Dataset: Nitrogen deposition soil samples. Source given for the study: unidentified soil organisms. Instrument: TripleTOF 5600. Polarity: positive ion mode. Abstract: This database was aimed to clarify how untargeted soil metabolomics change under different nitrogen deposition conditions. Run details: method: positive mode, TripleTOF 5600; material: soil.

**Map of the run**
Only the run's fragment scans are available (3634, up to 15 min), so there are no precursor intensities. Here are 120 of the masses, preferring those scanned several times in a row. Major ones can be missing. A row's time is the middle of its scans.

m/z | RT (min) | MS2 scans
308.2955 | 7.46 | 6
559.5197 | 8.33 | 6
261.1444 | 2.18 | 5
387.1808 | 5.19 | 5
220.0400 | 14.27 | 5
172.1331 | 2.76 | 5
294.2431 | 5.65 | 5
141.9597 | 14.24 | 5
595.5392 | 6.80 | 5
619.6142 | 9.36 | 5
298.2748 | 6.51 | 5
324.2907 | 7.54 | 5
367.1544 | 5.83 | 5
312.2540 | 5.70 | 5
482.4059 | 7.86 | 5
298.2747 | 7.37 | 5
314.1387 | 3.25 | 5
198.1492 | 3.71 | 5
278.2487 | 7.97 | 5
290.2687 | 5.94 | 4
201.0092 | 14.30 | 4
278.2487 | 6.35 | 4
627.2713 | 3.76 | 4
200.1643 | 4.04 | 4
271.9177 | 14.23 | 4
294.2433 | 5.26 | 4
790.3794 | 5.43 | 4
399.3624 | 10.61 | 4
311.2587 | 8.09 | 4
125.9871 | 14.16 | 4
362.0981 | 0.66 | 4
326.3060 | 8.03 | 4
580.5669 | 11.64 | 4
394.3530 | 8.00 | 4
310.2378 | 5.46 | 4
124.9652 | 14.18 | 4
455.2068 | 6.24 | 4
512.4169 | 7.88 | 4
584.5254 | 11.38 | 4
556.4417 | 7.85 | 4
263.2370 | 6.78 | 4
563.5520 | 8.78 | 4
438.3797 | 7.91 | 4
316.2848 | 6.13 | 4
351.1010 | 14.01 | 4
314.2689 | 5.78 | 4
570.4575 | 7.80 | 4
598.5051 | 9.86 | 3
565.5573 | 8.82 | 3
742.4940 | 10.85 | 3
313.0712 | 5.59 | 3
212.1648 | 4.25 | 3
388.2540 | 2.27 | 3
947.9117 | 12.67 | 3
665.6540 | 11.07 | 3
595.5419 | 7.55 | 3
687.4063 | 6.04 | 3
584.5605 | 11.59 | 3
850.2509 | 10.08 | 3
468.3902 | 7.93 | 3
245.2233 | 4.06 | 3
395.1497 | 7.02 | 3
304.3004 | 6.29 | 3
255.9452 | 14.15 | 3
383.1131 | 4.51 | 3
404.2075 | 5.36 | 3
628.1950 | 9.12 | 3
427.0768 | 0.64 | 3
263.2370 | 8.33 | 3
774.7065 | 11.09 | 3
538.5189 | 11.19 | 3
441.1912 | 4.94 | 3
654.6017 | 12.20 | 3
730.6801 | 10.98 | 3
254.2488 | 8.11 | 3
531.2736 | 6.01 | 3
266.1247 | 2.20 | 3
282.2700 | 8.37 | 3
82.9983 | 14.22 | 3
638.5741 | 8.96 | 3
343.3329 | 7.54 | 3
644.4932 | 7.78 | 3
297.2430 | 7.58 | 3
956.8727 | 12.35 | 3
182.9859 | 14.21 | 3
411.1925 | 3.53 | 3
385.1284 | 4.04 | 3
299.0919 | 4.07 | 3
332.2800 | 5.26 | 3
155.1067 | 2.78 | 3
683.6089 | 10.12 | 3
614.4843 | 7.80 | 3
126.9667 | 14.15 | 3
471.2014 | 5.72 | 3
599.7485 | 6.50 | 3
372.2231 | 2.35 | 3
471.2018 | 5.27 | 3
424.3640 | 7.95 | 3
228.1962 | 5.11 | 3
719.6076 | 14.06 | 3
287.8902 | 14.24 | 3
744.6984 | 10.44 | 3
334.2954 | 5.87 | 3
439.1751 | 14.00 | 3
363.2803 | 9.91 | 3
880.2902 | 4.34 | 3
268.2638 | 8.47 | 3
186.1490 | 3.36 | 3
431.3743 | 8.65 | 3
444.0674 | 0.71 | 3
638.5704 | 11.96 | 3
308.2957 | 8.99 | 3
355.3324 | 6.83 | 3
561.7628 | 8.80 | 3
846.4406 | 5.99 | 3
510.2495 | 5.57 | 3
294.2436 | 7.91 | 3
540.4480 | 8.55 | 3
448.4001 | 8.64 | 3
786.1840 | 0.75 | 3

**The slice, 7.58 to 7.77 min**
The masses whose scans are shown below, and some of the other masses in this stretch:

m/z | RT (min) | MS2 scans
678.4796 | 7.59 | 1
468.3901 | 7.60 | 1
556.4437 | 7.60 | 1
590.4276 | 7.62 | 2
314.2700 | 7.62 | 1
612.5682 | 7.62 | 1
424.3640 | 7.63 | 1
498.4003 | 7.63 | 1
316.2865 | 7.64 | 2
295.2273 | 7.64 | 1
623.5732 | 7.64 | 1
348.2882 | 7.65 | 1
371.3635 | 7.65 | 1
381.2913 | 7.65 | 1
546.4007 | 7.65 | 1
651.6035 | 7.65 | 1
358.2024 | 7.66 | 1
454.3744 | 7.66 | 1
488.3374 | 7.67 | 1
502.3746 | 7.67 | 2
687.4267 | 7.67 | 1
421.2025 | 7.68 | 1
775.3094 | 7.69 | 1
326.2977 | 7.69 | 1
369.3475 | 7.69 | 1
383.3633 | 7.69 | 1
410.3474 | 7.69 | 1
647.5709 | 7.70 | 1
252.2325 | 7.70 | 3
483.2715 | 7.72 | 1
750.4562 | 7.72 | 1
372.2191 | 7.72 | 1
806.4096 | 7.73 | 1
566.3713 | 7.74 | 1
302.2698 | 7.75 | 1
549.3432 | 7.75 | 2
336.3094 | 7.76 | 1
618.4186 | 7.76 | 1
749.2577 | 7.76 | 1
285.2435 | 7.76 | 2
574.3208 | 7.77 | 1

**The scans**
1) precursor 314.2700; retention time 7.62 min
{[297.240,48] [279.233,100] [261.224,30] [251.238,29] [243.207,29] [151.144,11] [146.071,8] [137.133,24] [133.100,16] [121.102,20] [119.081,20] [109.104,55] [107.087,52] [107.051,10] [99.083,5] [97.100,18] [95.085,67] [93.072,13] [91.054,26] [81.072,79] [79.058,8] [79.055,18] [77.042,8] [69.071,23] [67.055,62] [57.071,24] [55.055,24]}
Ion C18H36NO3+, likely [M+NH4]+ of C18H32O3; structure open. (p = 0.83).
Assigned peaks: 279.233: C18H31O2+ (H2O + NH3 lost) | 261.224: C18H29O+ (2 H2O + NH3 lost) | 251.238: C17H31O+ (CH5NO2 lost) | 137.133: C10H17+ (C8H19NO3 lost) | 133.100: C10H13+ | 121.102: C9H13+ | 107.087: C8H11+ | 107.051: C7H7O+ | 97.100: C7H13+ | 95.085: C7H11+ | 91.054: C7H7+ | 79.055: C6H7+ | 69.071: C5H9+ | 67.055: C5H7+ | 57.071: C4H9+ | 55.055: C4H7+

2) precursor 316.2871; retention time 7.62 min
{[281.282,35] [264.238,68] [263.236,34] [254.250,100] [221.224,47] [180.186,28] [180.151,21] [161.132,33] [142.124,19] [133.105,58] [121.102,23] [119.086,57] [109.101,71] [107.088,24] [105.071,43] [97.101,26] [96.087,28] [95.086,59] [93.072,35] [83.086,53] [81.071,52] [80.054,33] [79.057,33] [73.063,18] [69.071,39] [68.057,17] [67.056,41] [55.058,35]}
Ion formula probably C18H38NO3+. This scan alone may not settle the call.

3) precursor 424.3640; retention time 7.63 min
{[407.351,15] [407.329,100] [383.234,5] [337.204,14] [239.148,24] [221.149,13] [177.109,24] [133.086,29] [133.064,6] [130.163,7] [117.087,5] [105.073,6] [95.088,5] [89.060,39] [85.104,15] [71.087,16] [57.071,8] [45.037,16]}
The ion is C22H50NO6+. This scan alone may not settle the call. Some main peaks are unassigned, so the spectrum may be mixed.

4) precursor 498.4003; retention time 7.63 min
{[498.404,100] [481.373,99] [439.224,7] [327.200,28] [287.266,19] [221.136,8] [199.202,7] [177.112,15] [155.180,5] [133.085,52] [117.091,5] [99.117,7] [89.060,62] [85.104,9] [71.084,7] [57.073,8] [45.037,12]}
[M+NH4]+ of C25H52O8; a weak lead is CCCCCCCCCCCOCCOCCOCCOCCOCCOCCOCCO or something close to it. (p = 0.53). Likely class: Organooxygen compounds.
Assigned peaks: 498.404: C25H56NO8+ (precursor) | 481.373: C25H53O8+ (NH3 lost) | 327.200: C14H31O8+ (C11H25N lost) | 177.112: C8H17O4+ | 155.180: C11H23+ | 133.085: C6H13O3+ | 117.091: C6H13O2+ | 99.117: C7H15+ | 89.060: C4H9O2+ | 71.084: C5H11+

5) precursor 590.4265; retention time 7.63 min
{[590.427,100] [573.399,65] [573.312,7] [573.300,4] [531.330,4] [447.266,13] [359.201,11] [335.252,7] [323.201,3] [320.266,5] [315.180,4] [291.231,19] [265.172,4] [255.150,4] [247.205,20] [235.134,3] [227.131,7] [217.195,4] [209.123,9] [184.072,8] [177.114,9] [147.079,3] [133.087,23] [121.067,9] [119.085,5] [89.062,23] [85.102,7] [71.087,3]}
Ion C31H60NO9+, likely [M+NH4]+ of C31H56O9; structure open. (p = 0.72).
Assigned peaks: 590.427: C31H60NO9+ (precursor) | 573.399: C31H57O9+ (NH3 lost) | 323.201: C22H27O2+ | 315.180: C16H27O6+ | 291.231: C19H31O2+ | 247.205: C17H27O+ | 235.134: C14H19O3+ | 217.195: C16H25+ | 121.067: C8H9O+ | 119.085: C9H11+ | 85.102: C6H13+ | 71.087: C5H11+
Structure candidates for C31H56O9 [M+NH4]+, most likely first: 0.19 CCCCCCC(C)(C)c1ccc(OCCOCCOCCOCCOCCOCCOCCOCCO)cc1 | 0.18 CCCCCCCCCc1ccc(OCCOCCOCCOCCOCCOCCOCCOCCO)cc1 | 0.63 none of these

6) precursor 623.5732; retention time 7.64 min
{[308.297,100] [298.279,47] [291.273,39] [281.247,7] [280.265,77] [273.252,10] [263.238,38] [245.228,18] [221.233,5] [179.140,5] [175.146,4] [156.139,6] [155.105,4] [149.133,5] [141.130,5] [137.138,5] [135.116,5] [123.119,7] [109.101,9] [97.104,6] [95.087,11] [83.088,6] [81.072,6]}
Low-mass fragments fit 149.133 C11H17+, 109.101 C8H13+, 95.087 C7H11+. No formula scored well. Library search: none.

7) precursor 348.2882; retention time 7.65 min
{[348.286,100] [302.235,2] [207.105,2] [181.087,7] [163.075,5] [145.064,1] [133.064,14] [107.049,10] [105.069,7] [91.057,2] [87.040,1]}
Formula candidates: C22H38NO2+, score 0.35. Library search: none.

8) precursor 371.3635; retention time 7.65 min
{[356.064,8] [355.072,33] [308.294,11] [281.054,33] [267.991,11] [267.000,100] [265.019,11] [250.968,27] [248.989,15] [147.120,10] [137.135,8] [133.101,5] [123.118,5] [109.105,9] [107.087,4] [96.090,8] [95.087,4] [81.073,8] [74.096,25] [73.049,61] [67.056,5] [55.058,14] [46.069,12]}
Low-mass fragments fit 74.096 C4H12N+, 67.056 C5H7+. No formula scored well. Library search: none.

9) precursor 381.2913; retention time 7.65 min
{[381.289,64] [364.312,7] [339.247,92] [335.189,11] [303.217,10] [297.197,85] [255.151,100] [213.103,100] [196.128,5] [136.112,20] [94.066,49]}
[M+H]+ of C25H36N2O; a weak lead is 1,3-bis[2,6-di(propan-2-yl)phenyl]urea, CC(C)c1cccc(C(C)C)c1NC(=O)Nc1c(C(C)C)cccc1C(C)C or something close to it. (p = 0.52).
Assigned peaks: 381.289: C25H37N2O+ (precursor) | 339.247: C22H31N2O+ (C3H6 lost) | 297.197: C19H25N2O+ (C6H12 lost) | 255.151: C16H19N2O+ (C9H18 lost) | 213.103: C13H13N2O+ (C12H24 lost) | 136.112: C9H14N+ | 94.066: C6H8N+
Structure candidates for C25H36N2O [M+H]+, most likely first: 0.37 1,3-bis[2,6-di(propan-2-yl)phenyl]urea, CC(C)c1cccc(C(C)C)c1NC(=O)Nc1c(C(C)C)cccc1C(C)C | 0.63 none of these

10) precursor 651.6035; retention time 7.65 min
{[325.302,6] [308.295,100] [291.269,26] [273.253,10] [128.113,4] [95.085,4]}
Ion formula probably C40H79N2O4+. (p = 0.86).
Assigned peaks: 308.295: C20H38NO+ | 291.269: C20H35O+ | 273.253: C15H33N2O2+ | 95.085: C7H11+

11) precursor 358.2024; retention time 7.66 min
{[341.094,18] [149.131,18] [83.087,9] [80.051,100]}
Low-mass fragments fit 83.087 C6H11+, 80.051 C5H6N+. No formula scored well. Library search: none.

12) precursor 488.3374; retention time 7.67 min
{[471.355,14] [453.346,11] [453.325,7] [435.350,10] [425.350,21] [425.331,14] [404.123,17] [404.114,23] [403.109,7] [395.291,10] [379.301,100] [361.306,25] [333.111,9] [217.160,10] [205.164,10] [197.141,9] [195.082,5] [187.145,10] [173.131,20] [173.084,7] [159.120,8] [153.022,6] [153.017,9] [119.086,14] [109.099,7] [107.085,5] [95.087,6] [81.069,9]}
Ion formula probably C29H46NO5+. (p = 0.57).
Assigned peaks: 379.301: C27H39O+ (C2H7NO4 lost) | 217.160: C15H21O+ | 195.082: C14H11O+ | 173.131: C13H17+ | 119.086: C9H11+ | 107.085: C8H11+ | 95.087: C7H11+ | 81.069: C6H9+

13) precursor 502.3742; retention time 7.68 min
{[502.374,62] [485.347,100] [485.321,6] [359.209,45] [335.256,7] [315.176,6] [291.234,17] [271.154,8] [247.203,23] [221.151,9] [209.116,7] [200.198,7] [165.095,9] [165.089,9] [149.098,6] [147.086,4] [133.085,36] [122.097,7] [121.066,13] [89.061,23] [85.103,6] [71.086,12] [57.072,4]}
Ion C27H52NO7+, likely [M+NH4]+ of C27H48O7; structure open. (p = 0.94).
Assigned peaks: 502.374: C27H52NO7+ (precursor) | 485.347: C27H49O7+ (NH3 lost) | 359.209: C18H31O7+ (C9H21N lost) | 271.154: C14H23O5+ | 209.116: C12H17O3+ | 121.066: C8H9O+ | 85.103: C6H13+ | 71.086: C5H11+
Structure candidates for C27H48O7 [M+NH4]+, most likely first: 0.21 CCCCCCC(C)(C)c1ccc(OCCOCCOCCOCCOCCOCCO)cc1 | 0.14 CCCCCCCCCc1ccc(OCCOCCOCCOCCOCCOCCO)cc1 | 0.65 none of these

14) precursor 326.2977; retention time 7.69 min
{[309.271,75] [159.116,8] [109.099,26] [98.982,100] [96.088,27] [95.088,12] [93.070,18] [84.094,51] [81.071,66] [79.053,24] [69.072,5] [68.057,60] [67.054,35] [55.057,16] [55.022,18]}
Ion formula probably C20H38NO2+. What was isolated is the M+2 isotope of that ion.

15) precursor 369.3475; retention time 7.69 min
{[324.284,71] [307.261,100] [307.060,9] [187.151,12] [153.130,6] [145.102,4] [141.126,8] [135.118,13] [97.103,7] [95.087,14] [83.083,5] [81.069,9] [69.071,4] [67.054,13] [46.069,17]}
Low-mass fragments fit 135.118 C10H15+, 97.103 C7H13+, 95.087 C7H11+. No formula scored well. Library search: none.

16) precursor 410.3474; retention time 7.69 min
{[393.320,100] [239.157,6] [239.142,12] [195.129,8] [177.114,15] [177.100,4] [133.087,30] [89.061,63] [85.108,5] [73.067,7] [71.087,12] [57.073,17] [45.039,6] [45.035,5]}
[M+NH4]+ of C21H44O6; a weak lead is 2-[2-[2-[2-(2-undecoxyethoxy)ethoxy]ethoxy]ethoxy]ethanol, CCCCCCCCCCCOCCOCCOCCOCCOCCO or something close to it. (p = 0.52).
Assigned peaks: 393.320: C21H45O6+ (NH3 lost) | 71.087: C5H11+ | 45.035: C2H5O+

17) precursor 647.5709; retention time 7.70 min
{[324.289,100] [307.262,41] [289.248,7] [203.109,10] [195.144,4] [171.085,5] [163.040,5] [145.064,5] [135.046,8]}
Ion formula probably C40H75N2O4+. This scan alone may not settle the call. (p = 0.77).
Assigned peaks: 324.289: C20H38NO2+ | 289.248: C15H33N2O3+ | 203.109: C13H15O2+ | 163.040: C9H7O3+ | 145.064: C10H9O+ | 135.046: C8H7O2+

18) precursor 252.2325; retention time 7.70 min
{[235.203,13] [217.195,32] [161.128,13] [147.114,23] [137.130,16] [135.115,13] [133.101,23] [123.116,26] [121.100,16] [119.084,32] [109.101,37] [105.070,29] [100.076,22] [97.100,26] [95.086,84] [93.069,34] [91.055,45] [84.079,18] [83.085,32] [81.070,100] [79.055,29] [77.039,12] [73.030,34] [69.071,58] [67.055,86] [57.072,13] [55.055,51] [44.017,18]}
Tentatively the lipid FA 16:2 amide (C16H29NO, [M+H]+). (p = 0.52).
Assigned peaks: 217.195: C16H25+ (H2O + NH3 lost) | 133.101: C10H13+ | 123.116: C9H15+ (C7H15NO lost) | 121.100: C9H13+ (C7H17NO lost) | 109.101: C8H13+ (C8H17NO lost) | 105.070: C8H9+ | 100.076: C5H10NO+ (C11H20 lost) | 95.086: C7H11+ (C9H19NO lost) | 93.069: C7H9+ (C9H21NO lost) | 91.055: C7H7+ | 84.079: C5H10N+ (C11H20O lost) | 83.085: C6H11+ (C10H19NO lost) | 81.070: C6H9+ (C10H21NO lost) | 79.055: C6H7+ (C10H23NO lost) | 77.039: C6H5+ | 69.071: C5H9+ (C11H21NO lost) | 67.055: C5H7+ (C11H23NO lost) | 55.055: C4H7+ (C12H23NO lost)

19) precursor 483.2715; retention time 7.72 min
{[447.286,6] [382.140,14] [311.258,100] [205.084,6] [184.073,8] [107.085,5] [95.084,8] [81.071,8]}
Tentatively the lipid LPG 16:1 (C22H43O9P, [M+H]+). (p = 0.51).
Assigned peaks: 311.258: C19H35O3+ (C3H9O6P lost) | 205.084: C12H13O3+ | 107.085: C8H11+ | 81.071: C6H9+

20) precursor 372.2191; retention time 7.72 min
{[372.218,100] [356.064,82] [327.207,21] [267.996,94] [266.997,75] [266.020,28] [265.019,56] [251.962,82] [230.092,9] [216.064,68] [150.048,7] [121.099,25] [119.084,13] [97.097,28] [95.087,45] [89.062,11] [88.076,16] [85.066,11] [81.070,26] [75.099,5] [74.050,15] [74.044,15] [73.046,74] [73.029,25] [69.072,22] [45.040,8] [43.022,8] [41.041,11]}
Ion formula probably C22H30NO4+. Another ion of the same compound would help confirm this.

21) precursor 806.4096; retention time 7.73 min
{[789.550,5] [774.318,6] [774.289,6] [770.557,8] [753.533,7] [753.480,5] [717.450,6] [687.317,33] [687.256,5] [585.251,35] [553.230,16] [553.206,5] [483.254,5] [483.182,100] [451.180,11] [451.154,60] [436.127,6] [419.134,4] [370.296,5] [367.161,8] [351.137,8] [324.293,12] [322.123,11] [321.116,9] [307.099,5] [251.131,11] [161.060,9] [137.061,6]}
Ion formula probably C45H60NO12+. (p = 0.53).
Assigned peaks: 687.317: C40H47O10+ (C5H13NO2 lost) | 585.251: C35H37O8+ | 553.230: C27H37O12+ | 553.206: C30H33O10+ | 483.254: C32H35O4+ | 483.182: C30H27O6+ | 436.127: C20H22NO10+ | 419.134: C21H23O9+ | 370.296: C21H40NO4+ | 367.161: C15H27O10+ | 351.137: C25H19O2+ | 324.293: C20H38NO2+ | 322.123: C23H16NO+ | 161.060: C10H9O2+ | 137.061: C8H9O2+

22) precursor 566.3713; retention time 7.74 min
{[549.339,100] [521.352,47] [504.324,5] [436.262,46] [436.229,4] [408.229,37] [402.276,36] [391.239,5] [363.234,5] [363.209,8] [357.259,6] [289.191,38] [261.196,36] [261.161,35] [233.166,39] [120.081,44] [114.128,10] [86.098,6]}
The ion is C32H48N5O4+. (p = 0.98). Likely class: Carboxylic acids and derivatives.
Assigned peaks: 521.352: C31H45N4O3+ (CH3NO lost) | 504.324: C31H42N3O3+ (CH6N2O lost) | 402.276: C23H36N3O3+ (C9H12N2O lost) | 363.234: C25H31O2+ | 363.209: C23H27N2O2+ | 357.259: C27H33+ | 289.191: C17H25N2O2+ | 261.196: C16H25N2O+ | 261.161: C15H21N2O2+ | 233.166: C14H21N2O+ | 120.081: C8H10N+ | 114.128: C7H16N+

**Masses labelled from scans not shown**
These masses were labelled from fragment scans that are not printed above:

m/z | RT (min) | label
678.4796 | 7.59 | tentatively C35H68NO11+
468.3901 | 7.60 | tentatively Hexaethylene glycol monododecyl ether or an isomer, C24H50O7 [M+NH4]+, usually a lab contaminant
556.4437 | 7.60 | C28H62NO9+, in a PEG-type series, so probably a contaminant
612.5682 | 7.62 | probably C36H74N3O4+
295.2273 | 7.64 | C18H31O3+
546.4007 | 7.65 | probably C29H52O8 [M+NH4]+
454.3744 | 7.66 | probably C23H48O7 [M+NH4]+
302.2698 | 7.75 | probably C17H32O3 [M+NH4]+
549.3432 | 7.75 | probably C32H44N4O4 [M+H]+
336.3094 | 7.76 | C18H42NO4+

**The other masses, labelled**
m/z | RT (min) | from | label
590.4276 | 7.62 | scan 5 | probably C31H56O9 [M+NH4]+
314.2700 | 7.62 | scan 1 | probably C18H32O3 [M+NH4]+
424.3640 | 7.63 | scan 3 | probably C22H50NO6+ (the spectrum may be mixed)
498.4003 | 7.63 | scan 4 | tentatively CCCCCCCCCCCOCCOCCOCCOCCOCCOCCOCCO or an isomer, C25H52O8 [M+NH4]+, usually a lab contaminant
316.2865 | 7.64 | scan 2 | tentatively C18H38NO3+
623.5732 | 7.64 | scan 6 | unknown
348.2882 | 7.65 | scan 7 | unknown
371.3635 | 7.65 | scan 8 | unknown
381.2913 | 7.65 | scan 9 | tentatively 1,3-bis[2,6-di(propan-2-yl)phenyl]urea or an isomer, C25H36N2O [M+H]+, usually a lab contaminant
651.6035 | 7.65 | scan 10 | tentatively C40H79N2O4+
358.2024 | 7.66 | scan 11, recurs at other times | unknown (perhaps background, or a peak's tail)
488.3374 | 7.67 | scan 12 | tentatively C29H46NO5+
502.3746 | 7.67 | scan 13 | probably C27H48O7 [M+NH4]+
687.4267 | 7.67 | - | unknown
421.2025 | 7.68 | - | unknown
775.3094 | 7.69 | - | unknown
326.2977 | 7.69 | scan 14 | perhaps an isotope peak of C20H38NO2+
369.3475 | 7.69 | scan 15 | unknown
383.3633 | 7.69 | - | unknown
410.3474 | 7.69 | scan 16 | tentatively 2-[2-[2-[2-(2-undecoxyethoxy)ethoxy]ethoxy]ethoxy]ethanol or an isomer, C21H44O6 [M+NH4]+, usually a lab contaminant
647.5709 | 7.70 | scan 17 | tentatively C40H75N2O4+
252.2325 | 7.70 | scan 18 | tentatively FA 16:2 amide, C16H29NO [M+H]+
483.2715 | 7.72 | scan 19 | tentatively LPG 16:1, C22H43O9P [M+H]+
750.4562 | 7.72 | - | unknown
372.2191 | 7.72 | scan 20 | tentatively C22H30NO4+
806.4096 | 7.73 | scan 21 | tentatively C45H60NO12+
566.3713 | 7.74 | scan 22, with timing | probably [M+NH4]+ of the molecule that gives 549.3432 (C32H44N4O4)
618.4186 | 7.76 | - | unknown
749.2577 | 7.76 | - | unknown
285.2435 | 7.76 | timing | probably [M+H]+ of the molecule that gives 302.2698 (C17H32O3)
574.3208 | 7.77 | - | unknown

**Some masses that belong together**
- At 7.75 min, 2 masses probably come from one molecule, C17H32O3: 302.2698 [M+NH4]+ and 285.2435 [M+H]+.
- At 7.75 min, 2 masses probably come from one molecule, C32H44N4O4: 549.3432 [M+H]+ and 566.3713 [M+NH4]+.